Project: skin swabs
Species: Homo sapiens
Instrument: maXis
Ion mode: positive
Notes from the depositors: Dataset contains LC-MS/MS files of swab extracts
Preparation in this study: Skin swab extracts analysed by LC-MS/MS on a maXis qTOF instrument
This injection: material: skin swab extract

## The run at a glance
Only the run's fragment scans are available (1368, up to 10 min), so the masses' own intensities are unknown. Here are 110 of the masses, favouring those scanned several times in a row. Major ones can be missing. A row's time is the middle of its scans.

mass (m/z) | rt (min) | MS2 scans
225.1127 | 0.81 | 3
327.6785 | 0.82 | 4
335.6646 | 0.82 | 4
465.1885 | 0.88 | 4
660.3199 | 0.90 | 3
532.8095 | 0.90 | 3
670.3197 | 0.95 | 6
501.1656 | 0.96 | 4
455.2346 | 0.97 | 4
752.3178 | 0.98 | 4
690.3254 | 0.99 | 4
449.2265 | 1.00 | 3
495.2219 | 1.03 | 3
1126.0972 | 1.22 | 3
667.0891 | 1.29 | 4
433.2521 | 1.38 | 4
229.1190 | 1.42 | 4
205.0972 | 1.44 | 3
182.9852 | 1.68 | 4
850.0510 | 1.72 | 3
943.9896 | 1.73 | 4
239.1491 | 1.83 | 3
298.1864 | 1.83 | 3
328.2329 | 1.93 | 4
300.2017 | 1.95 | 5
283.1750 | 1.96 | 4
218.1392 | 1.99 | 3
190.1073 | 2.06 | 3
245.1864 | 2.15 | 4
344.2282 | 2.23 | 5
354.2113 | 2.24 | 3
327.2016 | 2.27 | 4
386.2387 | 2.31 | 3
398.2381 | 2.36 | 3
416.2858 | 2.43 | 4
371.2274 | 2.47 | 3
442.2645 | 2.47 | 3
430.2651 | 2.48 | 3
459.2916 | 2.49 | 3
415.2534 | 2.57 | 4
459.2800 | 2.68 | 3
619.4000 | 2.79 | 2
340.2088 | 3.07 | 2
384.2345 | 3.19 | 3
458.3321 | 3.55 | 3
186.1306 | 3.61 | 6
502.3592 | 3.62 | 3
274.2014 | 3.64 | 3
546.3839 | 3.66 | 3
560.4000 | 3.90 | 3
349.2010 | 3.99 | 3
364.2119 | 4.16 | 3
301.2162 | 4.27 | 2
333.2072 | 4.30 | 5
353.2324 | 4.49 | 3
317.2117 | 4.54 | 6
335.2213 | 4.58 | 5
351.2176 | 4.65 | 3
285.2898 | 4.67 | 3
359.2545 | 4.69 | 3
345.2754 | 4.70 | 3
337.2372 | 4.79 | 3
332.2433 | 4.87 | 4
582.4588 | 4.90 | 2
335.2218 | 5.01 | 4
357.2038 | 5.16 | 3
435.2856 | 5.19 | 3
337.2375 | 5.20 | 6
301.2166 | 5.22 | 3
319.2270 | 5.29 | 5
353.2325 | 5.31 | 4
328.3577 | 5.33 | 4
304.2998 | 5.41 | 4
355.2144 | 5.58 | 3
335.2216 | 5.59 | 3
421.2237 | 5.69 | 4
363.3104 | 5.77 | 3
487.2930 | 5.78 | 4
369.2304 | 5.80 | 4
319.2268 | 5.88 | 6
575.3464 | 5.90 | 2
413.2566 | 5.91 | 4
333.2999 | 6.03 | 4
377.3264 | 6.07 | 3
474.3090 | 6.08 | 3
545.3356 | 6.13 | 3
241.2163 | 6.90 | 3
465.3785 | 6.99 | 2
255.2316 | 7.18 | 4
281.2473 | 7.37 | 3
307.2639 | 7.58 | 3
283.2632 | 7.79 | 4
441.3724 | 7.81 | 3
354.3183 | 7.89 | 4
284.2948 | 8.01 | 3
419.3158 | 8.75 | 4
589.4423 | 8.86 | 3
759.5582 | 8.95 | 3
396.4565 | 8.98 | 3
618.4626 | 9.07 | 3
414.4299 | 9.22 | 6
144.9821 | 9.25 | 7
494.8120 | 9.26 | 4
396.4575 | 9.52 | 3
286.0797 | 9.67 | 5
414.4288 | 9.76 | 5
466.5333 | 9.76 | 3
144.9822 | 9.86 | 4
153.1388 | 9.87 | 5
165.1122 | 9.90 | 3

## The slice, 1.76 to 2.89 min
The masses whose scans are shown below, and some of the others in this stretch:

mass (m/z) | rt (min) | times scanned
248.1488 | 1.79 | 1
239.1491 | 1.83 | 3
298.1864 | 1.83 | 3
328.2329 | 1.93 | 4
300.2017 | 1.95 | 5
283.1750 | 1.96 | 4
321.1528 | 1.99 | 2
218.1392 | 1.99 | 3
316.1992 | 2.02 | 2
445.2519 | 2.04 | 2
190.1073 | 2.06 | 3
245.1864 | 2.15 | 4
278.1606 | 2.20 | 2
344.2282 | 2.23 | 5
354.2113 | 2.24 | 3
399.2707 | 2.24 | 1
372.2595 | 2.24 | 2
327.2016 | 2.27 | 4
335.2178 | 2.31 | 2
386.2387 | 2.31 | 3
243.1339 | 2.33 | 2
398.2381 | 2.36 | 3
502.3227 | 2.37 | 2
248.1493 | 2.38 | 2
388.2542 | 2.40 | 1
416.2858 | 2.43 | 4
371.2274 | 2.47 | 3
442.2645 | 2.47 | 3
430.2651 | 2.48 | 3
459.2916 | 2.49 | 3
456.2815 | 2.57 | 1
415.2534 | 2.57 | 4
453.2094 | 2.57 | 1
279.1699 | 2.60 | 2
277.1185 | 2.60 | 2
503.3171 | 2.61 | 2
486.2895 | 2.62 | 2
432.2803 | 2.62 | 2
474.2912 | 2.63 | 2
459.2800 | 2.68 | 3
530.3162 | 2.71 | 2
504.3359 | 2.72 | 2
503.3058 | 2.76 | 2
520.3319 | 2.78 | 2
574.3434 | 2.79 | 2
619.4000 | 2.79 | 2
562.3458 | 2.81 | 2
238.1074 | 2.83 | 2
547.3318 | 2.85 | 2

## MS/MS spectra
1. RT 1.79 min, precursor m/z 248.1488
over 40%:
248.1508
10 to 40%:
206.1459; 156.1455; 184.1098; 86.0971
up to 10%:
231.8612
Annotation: Neutral losses: C6H10O5 to 86.0971. Fragments with one fitting formula: 86.0971 C5H12N+.

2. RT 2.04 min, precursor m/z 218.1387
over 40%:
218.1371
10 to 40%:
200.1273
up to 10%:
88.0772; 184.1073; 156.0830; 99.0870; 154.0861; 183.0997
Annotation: Tentative composition C10H20NO4+.
Peak formulas, by exact mass:
  m/z 218.1371 C10H20NO4+ (precursor)
  m/z 200.1273 C10H18NO3+ loss of H2O
  m/z 183.0997 C10H15O3+ loss of H2O + NH3
  m/z 154.0861 C8H12NO2+
  m/z 88.0772 C4H10NO+ loss of C6H10O3

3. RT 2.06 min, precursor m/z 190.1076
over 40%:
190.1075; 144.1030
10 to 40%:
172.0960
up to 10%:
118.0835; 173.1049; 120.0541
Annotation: Composition C8H16NO4+; not identified further. Likely class: Carboxylic acids and derivatives.
Peak formulas, by exact mass:
  m/z 190.1075 C8H16NO4+ (precursor)
  m/z 172.0960 C8H14NO3+ loss of H2O
  m/z 144.1030 C7H14NO2+ loss of CH2O2

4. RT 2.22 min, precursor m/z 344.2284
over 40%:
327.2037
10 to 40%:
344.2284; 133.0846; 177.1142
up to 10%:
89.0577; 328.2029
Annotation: Best structure, with high confidence: heptaethylene glycol, OCCOCCOCCOCCOCCOCCOCCO (C14H30O8, [M+NH4]+). Likely class: Organooxygen compounds.
Candidates for C14H30O8 [M+NH4]+, with the chance of each:
  95% heptaethylene glycol, OCCOCCOCCOCCOCCOCCOCCO
  5% none of these
Peak formulas, by exact mass:
  m/z 344.2284 C14H34NO8+ (precursor)
  m/z 327.2037 C14H31O8+ loss of NH3
  m/z 133.0846 C6H13O3+ from *CCOCCOCCO
  m/z 89.0577 C4H9O2+ from *CCOCCO

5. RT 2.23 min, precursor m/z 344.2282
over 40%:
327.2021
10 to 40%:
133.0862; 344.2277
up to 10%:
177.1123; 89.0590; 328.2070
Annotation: Best structure, with high confidence: heptaethylene glycol, OCCOCCOCCOCCOCCOCCOCCO (C14H30O8, [M+NH4]+). Likely class: Organooxygen compounds.
Candidates for C14H30O8 [M+NH4]+, with the chance of each:
  97% heptaethylene glycol, OCCOCCOCCOCCOCCOCCOCCO
  3% none of these
Peak formulas, by exact mass:
  m/z 344.2277 C14H34NO8+ (precursor)
  m/z 327.2021 C14H31O8+ loss of NH3
  m/z 177.1123 C8H17O4+ from *CCOCCOCCOCCO
  m/z 133.0862 C6H13O3+ from *CCOCCOCCO
  m/z 89.0590 C4H9O2+ from *CCOCCO

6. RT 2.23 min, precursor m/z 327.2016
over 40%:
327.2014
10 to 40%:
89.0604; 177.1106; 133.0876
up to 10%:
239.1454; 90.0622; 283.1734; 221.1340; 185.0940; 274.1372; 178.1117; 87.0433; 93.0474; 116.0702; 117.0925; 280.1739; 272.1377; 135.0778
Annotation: Appears at about the same time as scan 4, and together they fit one molecule, C14H30O8, as [M+NH4]+ there and [M+H]+ here. Best structure, with high confidence: heptaethylene glycol, OCCOCCOCCOCCOCCOCCOCCO (C14H30O8, [M+H]+). Likely class: Organooxygen compounds.
Candidates for C14H30O8 [M+H]+, with the chance of each:
  93% heptaethylene glycol, OCCOCCOCCOCCOCCOCCOCCO
  7% none of these
Peak formulas, by exact mass:
  m/z 327.2014 C14H31O8+ (precursor)
  m/z 283.1734 C12H27O7+ loss of C2H4O
  m/z 177.1106 C8H17O4+ from *CCOCCOCCOCCO
  m/z 133.0876 C6H13O3+ from *CCOCCOCCO
  m/z 117.0925 C6H13O2+
  m/z 89.0604 C4H9O2+ from *CCOCCO
  m/z 87.0433 C4H7O2+

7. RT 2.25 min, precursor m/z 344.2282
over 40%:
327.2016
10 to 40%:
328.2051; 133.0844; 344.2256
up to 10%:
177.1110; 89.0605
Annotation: Best structure, with high confidence: heptaethylene glycol, OCCOCCOCCOCCOCCOCCOCCO (C14H30O8, [M+NH4]+).
Candidates for C14H30O8 [M+NH4]+, with the chance of each:
  97% heptaethylene glycol, OCCOCCOCCOCCOCCOCCOCCO
  3% none of these
Peak formulas, by exact mass:
  m/z 344.2256 C14H34NO8+ (precursor)
  m/z 327.2016 C14H31O8+ loss of NH3
  m/z 177.1110 C8H17O4+ from *CCOCCOCCOCCO
  m/z 133.0844 C6H13O3+ from *CCOCCOCCO
  m/z 89.0605 C4H9O2+ from *CCOCCO

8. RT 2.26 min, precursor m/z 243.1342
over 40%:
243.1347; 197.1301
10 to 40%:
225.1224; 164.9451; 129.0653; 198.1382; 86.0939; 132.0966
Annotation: Likely formula C11H18N2O4 ([M+H]+, ion C11H19N2O4+).
Candidates for C11H18N2O4 [M+H]+, with the chance of each:
  7% 3-(5-butan-2-yl-3,6-dioxopiperazin-2-yl)propanoic acid, CCC(C)C1NC(=O)C(CCC(=O)O)NC1=O
  6% PyroglutamylIsoleucine, CCC(C)C(NC(=O)C1CCC(=O)N1)C(=O)O
  5% Pyroglutamylleucine, CC(C)CC(NC(=O)C1CCC(=O)N1)C(=O)O
  82% none of these
Peak formulas, by exact mass:
  m/z 243.1347 C11H19N2O4+ (precursor)
  m/z 225.1224 C11H17N2O3+ loss of H2O
  m/z 197.1301 C10H17N2O2+ loss of CH2O2
  m/z 129.0653 C5H9N2O2+ loss of C6H10O2

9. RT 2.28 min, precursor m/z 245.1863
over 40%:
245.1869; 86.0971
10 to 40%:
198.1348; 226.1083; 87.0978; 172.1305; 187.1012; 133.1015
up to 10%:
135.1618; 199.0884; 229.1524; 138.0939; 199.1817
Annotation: Likely formula C12H24N2O3 ([M+H]+, ion C12H25N2O3+). Likely class: Carboxylic acids and derivatives.
Candidates for C12H24N2O3 [M+H]+, with the chance of each:
  16% Leucylleucine, CC(C)CC(N)C(=O)NC(CC(C)C)C(=O)O
  7% H-Leu-Ile-OH, CCC(C)C(NC(=O)C(N)CC(C)C)C(=O)O
  77% none of these
Peak formulas, by exact mass:
  m/z 245.1869 C12H25N2O3+ (precursor)
  m/z 229.1524 C11H21N2O3+ loss of CH4
  m/z 199.1817 C11H23N2O+ loss of CH2O2
  m/z 133.1015 C10H13+
  m/z 86.0971 C5H12N+ loss of C7H13NO3

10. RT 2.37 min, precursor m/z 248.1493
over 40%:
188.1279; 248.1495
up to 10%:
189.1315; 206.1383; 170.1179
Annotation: Likely formula C11H21NO5 ([M+H]+, ion C11H22NO5+).
Candidates for C11H21NO5 [M+H]+, with the chance of each:
  16% 3-[(2,4-dihydroxy-3,3-dimethylbutanoyl)amino]propyl acetate, CC(=O)OCCCNC(=O)C(O)C(C)(C)CO
  4% CC(=O)OCC(C)(C)C(O)C(=O)NCCCO (in silico)
  80% none of these
Peak formulas, by exact mass:
  m/z 248.1495 C11H22NO5+ (precursor)
  m/z 206.1383 C9H20NO4+ loss of C2H2O
  m/z 188.1279 C9H18NO3+ loss of C2H4O2
  m/z 170.1179 C9H16NO2+ loss of C2H6O3

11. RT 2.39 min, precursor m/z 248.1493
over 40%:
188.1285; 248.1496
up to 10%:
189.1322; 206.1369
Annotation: Composition C11H22NO5+; not identified further.
Peak formulas, by exact mass:
  m/z 248.1496 C11H22NO5+ (precursor)
  m/z 206.1369 C9H20NO4+ loss of C2H2O
  m/z 188.1285 C9H18NO3+ loss of C2H4O2

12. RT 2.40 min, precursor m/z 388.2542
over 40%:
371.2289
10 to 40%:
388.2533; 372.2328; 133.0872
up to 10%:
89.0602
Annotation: [M+NH4]+ of C16H34O9, probably Octaethylene glycol, OCCOCCOCCOCCOCCOCCOCCOCCO. Likely class: Organooxygen compounds.
Candidates for C16H34O9 [M+NH4]+, with the chance of each:
  87% Octaethylene glycol, OCCOCCOCCOCCOCCOCCOCCOCCO
  13% none of these
Peak formulas, by exact mass:
  m/z 388.2533 C16H38NO9+ (precursor)
  m/z 371.2289 C16H35O9+ loss of NH3
  m/z 133.0872 C6H13O3+ from *CCOCCOCCO
  m/z 89.0602 C4H9O2+ from *CCOCCO

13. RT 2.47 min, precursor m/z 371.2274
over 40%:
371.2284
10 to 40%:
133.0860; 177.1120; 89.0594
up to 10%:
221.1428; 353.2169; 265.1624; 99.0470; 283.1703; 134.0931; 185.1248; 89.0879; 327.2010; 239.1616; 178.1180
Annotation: Appears at about the same time as scan 12, and the two masses fit one molecule, C16H34O9, as [M+NH4]+ there and [M+H]+ here. So this ion is probably C16H35O9+.
Peak formulas, by exact mass:
  m/z 371.2284 C16H35O9+ (precursor)
  m/z 353.2169 C16H33O8+ loss of H2O
  m/z 327.2010 C14H31O8+ loss of C2H4O
  m/z 265.1624 C12H25O6+ loss of C4H10O3
  m/z 239.1616 C14H23O3+
  m/z 177.1120 C8H17O4+ loss of C8H18O5
  m/z 133.0860 C6H13O3+
  m/z 89.0594 C4H9O2+

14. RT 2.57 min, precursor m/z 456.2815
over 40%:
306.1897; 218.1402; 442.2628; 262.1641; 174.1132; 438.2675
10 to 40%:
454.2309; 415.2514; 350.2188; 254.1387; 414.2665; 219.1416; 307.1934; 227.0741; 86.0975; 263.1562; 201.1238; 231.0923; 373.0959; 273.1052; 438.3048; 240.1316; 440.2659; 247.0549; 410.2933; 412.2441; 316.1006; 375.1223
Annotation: Composition C20H42NO10+; not identified further. Another ion of the same compound would help confirm this.
Peak formulas, by exact mass:
  m/z 442.2628 C19H40NO10+ loss of CH2
  m/z 438.2675 C20H40NO9+ loss of H2O
  m/z 415.2514 C18H39O10+ loss of C2H3N
  m/z 414.2665 C18H40NO9+ loss of C2H2O
  m/z 350.2188 C16H32NO7+ loss of C4H10O3
  m/z 306.1897 C14H28NO6+ loss of C6H14O4
  m/z 262.1641 C12H24NO5+ loss of C8H18O5
  m/z 227.0741 C7H15O8+
  m/z 218.1402 C10H20NO4+
  m/z 174.1132 C8H16NO3+
  m/z 86.0975 C5H12N+

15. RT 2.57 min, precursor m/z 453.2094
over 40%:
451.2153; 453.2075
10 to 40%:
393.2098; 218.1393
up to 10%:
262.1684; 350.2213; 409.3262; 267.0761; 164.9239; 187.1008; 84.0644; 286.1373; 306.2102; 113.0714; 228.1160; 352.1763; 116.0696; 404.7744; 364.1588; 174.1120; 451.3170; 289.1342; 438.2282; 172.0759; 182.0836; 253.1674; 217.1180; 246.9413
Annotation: Composition C18H38KO10+; not identified further. Another ion of the same compound would help confirm this.

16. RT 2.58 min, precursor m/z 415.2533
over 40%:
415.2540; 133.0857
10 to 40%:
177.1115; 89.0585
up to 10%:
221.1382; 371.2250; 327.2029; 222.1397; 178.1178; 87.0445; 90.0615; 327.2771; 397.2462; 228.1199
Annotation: C18H38O10, seen as [M+H]+. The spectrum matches Nonaethylene glycol, OCCOCCOCCOCCOCCOCCOCCOCCOCCO (MSI level 2).
Peak formulas, by exact mass:
  m/z 415.2540 C18H39O10+ (precursor)
  m/z 397.2462 C18H37O9+ loss of H2O
  m/z 371.2250 C16H35O9+ loss of C2H4O
  m/z 327.2029 C14H31O8+ from *OCCOCCOCCOCCOCCOCCOCCO
  m/z 221.1382 C10H21O5+ from *CCOCCOCCOCCOCCO
  m/z 177.1115 C8H17O4+ from *CCOCCOCCOCCO
  m/z 133.0857 C6H13O3+ from *CCOCCOCCO
  m/z 89.0585 C4H9O2+ from *CCOCCO
  m/z 87.0445 C4H7O2+

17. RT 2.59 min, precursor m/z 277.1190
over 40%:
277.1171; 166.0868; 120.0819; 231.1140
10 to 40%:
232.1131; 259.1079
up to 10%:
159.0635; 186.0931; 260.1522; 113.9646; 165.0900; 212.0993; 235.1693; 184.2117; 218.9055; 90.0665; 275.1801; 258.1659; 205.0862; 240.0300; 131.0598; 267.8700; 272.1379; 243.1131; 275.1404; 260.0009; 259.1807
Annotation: Likely formula C14H16N2O4 ([M+H]+, ion C14H17N2O4+).
Peak formulas, by exact mass:
  m/z 277.1171 C14H17N2O4+ (precursor)
  m/z 259.1079 C14H15N2O3+ loss of H2O
  m/z 231.1140 C13H15N2O2+ loss of CH2O2
  m/z 205.0862 C12H13O3+ loss of C2H4N2O
  m/z 186.0931 C12H12NO+ loss of C2H5NO3
  m/z 166.0868 C9H12NO2+ loss of C5H5NO2
  m/z 165.0900 C10H13O2+ loss of C4H4N2O2
  m/z 159.0635 C7H11O4+ loss of C7H6N2
  m/z 131.0598 C8H7N2+ loss of C6H10O4
  m/z 120.0819 C8H10N+ loss of C6H7NO4

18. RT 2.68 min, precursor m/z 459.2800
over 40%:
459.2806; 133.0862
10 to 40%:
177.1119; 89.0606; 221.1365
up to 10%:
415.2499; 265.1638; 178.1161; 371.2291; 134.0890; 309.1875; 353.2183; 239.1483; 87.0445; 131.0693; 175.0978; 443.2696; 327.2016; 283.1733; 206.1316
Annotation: Level 2: decaethylene glycol | C20H42O11 | [M+H]+ | OCCOCCOCCOCCOCCOCCOCCOCCOCCOCCO.
Peak formulas, by exact mass:
  m/z 459.2806 C20H43O11+ (precursor)
  m/z 415.2499 C18H39O10+ loss of C2H4O
  m/z 371.2291 C16H35O9+ from *OCCOCCOCCOCCOCCOCCOCCOCCO
  m/z 353.2183 C16H33O8+ from *CCOCCOCCOCCOCCOCCOCCOCCO
  m/z 327.2016 C14H31O8+ from *OCCOCCOCCOCCOCCOCCOCCO
  m/z 309.1875 C14H29O7+ from *CCOCCOCCOCCOCCOCCOCCO
  m/z 283.1733 C12H27O7+ from *OCCOCCOCCOCCOCCOCCO
  m/z 265.1638 C12H25O6+ from *CCOCCOCCOCCOCCOCCO
  m/z 239.1483 C10H23O6+ from *OCCOCCOCCOCCOCCO
  m/z 221.1365 C10H21O5+ from *CCOCCOCCOCCOCCO
  m/z 177.1119 C8H17O4+ from *CCOCCOCCOCCO
  m/z 175.0978 C8H15O4+
  m/z 133.0862 C6H13O3+ from *CCOCCOCCO
  m/z 131.0693 C6H11O3+
  m/z 89.0606 C4H9O2+ from *CCOCCO
  m/z 87.0445 C4H7O2+

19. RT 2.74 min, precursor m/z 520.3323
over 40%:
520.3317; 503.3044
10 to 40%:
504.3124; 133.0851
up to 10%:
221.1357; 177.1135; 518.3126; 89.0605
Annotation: [M+NH4]+ of C22H46O12, probably undecaethylene glycol, OCCOCCOCCOCCOCCOCCOCCOCCOCCOCCOCCO. Likely class: Organooxygen compounds.
Candidates for C22H46O12 [M+NH4]+, with the chance of each:
  83% undecaethylene glycol, OCCOCCOCCOCCOCCOCCOCCOCCOCCOCCOCCO
  17% none of these
Peak formulas, by exact mass:
  m/z 520.3317 C22H50NO12+ (precursor)
  m/z 503.3044 C22H47O12+ loss of NH3
  m/z 221.1357 C10H21O5+ from *CCOCCOCCOCCOCCO
  m/z 177.1135 C8H17O4+ from *CCOCCOCCOCCO
  m/z 133.0851 C6H13O3+ from *CCOCCOCCO
  m/z 89.0605 C4H9O2+ from *CCOCCO

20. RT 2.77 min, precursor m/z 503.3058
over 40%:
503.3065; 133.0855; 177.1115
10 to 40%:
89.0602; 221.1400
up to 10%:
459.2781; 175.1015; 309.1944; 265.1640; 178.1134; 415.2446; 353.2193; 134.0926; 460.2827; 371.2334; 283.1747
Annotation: Appears at about the same time as scan 19, and the two masses fit one molecule, C22H46O12, as [M+NH4]+ there and [M+H]+ here. C22H46O12, [M+H]+: undecaethylene glycol or an isomer (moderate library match). OCCOCCOCCOCCOCCOCCOCCOCCOCCOCCOCCO.
Peak formulas, by exact mass:
  m/z 503.3065 C22H47O12+ (precursor)
  m/z 283.1747 C12H27O7+
  m/z 265.1640 C12H25O6+
  m/z 221.1400 C10H21O5+
  m/z 177.1115 C8H17O4+
  m/z 133.0855 C6H13O3+
  m/z 89.0602 C4H9O2+

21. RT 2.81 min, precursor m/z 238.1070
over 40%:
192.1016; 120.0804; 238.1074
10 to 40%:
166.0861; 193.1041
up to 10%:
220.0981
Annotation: Composition C12H16NO4+; not identified further.
Peak formulas, by exact mass:
  m/z 238.1074 C12H16NO4+ (precursor)
  m/z 220.0981 C12H14NO3+ loss of H2O
  m/z 192.1016 C11H14NO2+ loss of CH2O2
  m/z 166.0861 C9H12NO2+ loss of C3H4O2
  m/z 120.0804 C8H10N+ loss of C4H6O4

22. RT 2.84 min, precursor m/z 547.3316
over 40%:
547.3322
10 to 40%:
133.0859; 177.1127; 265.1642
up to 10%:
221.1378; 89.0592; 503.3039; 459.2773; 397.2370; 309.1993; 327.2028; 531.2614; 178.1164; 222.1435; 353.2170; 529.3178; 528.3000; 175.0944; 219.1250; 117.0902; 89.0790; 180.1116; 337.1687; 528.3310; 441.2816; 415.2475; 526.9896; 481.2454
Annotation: Composition C24H51O13+; not identified further. Likely class: Organooxygen compounds.
Peak formulas, by exact mass:
  m/z 547.3322 C24H51O13+ (precursor)
  m/z 529.3178 C24H49O12+ loss of H2O
  m/z 503.3039 C22H47O12+ loss of C2H4O
  m/z 459.2773 C20H43O11+ loss of C4H8O2
  m/z 353.2170 C16H33O8+ loss of C8H18O5
  m/z 327.2028 C14H31O8+
  m/z 265.1642 C12H25O6+
  m/z 221.1378 C10H21O5+
  m/z 219.1250 C10H19O5+
  m/z 177.1127 C8H17O4+
  m/z 175.0944 C8H15O4+
  m/z 133.0859 C6H13O3+
  m/z 117.0902 C6H13O2+
  m/z 89.0592 C4H9O2+

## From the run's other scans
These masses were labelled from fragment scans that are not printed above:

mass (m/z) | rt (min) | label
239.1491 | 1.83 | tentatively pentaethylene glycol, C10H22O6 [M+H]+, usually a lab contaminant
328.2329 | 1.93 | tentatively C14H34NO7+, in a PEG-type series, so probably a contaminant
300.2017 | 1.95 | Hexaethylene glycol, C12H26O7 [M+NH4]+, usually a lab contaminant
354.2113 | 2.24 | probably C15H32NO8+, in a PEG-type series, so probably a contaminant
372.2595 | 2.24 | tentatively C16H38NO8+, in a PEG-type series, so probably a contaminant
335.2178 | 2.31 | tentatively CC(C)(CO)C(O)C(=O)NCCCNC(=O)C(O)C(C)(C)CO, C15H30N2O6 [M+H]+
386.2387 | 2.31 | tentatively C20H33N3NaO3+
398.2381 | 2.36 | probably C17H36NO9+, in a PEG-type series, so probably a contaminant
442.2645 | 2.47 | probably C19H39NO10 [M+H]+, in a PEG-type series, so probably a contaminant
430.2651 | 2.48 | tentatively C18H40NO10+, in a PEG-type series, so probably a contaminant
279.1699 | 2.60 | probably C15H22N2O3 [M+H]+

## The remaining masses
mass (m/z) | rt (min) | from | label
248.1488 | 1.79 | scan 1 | unknown
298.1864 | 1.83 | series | likely a PEG-type polymer or detergent, one of a series 44.026 Da apart in neutral mass
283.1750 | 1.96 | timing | probably [M+H]+ of the molecule that gives 300.2017 (Hexaethylene glycol), usually a lab contaminant
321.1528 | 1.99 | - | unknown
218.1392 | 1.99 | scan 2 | tentatively C10H20NO4+
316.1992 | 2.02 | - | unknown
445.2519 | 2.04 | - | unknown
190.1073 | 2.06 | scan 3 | C8H16NO4+
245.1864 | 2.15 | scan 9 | probably C12H24N2O3 [M+H]+
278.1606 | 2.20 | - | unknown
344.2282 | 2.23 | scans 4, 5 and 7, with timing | probably [M+NH4]+ of the molecule that gives 327.2016 (heptaethylene glycol), usually a lab contaminant
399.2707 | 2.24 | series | likely a PEG-type polymer or detergent, one of a series 44.026 Da apart in neutral mass
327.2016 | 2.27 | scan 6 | heptaethylene glycol, C14H30O8 [M+H]+, usually a lab contaminant
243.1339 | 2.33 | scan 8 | probably C11H18N2O4 [M+H]+
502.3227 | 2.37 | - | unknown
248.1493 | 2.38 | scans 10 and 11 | probably C11H21NO5 [M+H]+
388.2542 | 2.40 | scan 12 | likely Octaethylene glycol, C16H34O9 [M+NH4]+, usually a lab contaminant
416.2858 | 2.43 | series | likely a PEG-type polymer or detergent, one of a series 44.026 Da apart in neutral mass
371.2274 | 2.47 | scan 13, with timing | probably [M+H]+ of the molecule that gives 388.2542 (likely Octaethylene glycol), usually a lab contaminant
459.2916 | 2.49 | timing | probably [M+NH4]+ of the molecule that gives 442.2645 (C19H39NO10), in a PEG-type series, so probably a contaminant
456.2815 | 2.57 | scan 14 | probably C20H42NO10+
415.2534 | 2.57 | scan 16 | putatively Nonaethylene glycol, C18H38O10 [M+H]+, usually a lab contaminant
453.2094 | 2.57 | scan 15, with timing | probably [M+K]+ of the molecule that gives 415.2534 (putatively Nonaethylene glycol), usually a lab contaminant
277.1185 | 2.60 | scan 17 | probably C14H16N2O4 [M+H]+
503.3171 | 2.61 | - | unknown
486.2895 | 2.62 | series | likely a PEG-type polymer or detergent, one of a series 44.026 Da apart in neutral mass
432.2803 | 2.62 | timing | probably [M+NH4]+ of the molecule that gives 415.2534 (putatively Nonaethylene glycol), usually a lab contaminant
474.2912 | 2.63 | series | likely a PEG-type polymer or detergent, one of a series 44.026 Da apart in neutral mass
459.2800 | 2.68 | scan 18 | putatively decaethylene glycol, C20H42O11 [M+H]+, usually a lab contaminant
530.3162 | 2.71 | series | likely a PEG-type polymer or detergent, one of a series 44.026 Da apart in neutral mass
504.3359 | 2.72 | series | likely a PEG-type polymer or detergent, one of a series 44.026 Da apart in neutral mass
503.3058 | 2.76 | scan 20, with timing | probably [M+H]+ of the molecule that gives 520.3319 (likely undecaethylene glycol), usually a lab contaminant
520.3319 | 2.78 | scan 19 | likely undecaethylene glycol, C22H46O12 [M+NH4]+, usually a lab contaminant
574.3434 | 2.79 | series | likely a PEG-type polymer or detergent, one of a series 44.026 Da apart in neutral mass
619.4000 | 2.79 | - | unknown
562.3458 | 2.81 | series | likely a PEG-type polymer or detergent, one of a series 44.026 Da apart in neutral mass
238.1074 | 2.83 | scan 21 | C12H16NO4+
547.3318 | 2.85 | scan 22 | C24H51O13+, in a PEG-type series, so probably a contaminant

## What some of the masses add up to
- At 1.95 min, 2 masses probably come from one molecule, Hexaethylene glycol (C12H26O7), usually a lab contaminant: 300.2017 [M+NH4]+ and 283.1750 [M+H]+.
- At 2.27 min, 2 masses probably come from one molecule, heptaethylene glycol (C14H30O8), usually a lab contaminant: 327.2016 [M+H]+ and 344.2282 [M+NH4]+.
- At 2.40 min, 2 masses probably come from one molecule, likely Octaethylene glycol (C16H34O9), usually a lab contaminant: 388.2542 [M+NH4]+ and 371.2274 [M+H]+.
- At 2.47 min, 2 masses probably come from one molecule, C19H39NO10, in a PEG-type series, so probably a contaminant: 442.2645 [M+H]+ and 459.2916 [M+NH4]+.
- At 2.57 min, 3 masses probably come from one molecule, putatively Nonaethylene glycol (C18H38O10), usually a lab contaminant: 415.2534 [M+H]+, 432.2803 [M+NH4]+ and 453.2094 [M+K]+.
- At 2.78 min, 2 masses probably come from one molecule, likely undecaethylene glycol (C22H46O12), usually a lab contaminant: 520.3319 [M+NH4]+ and 503.3058 [M+H]+.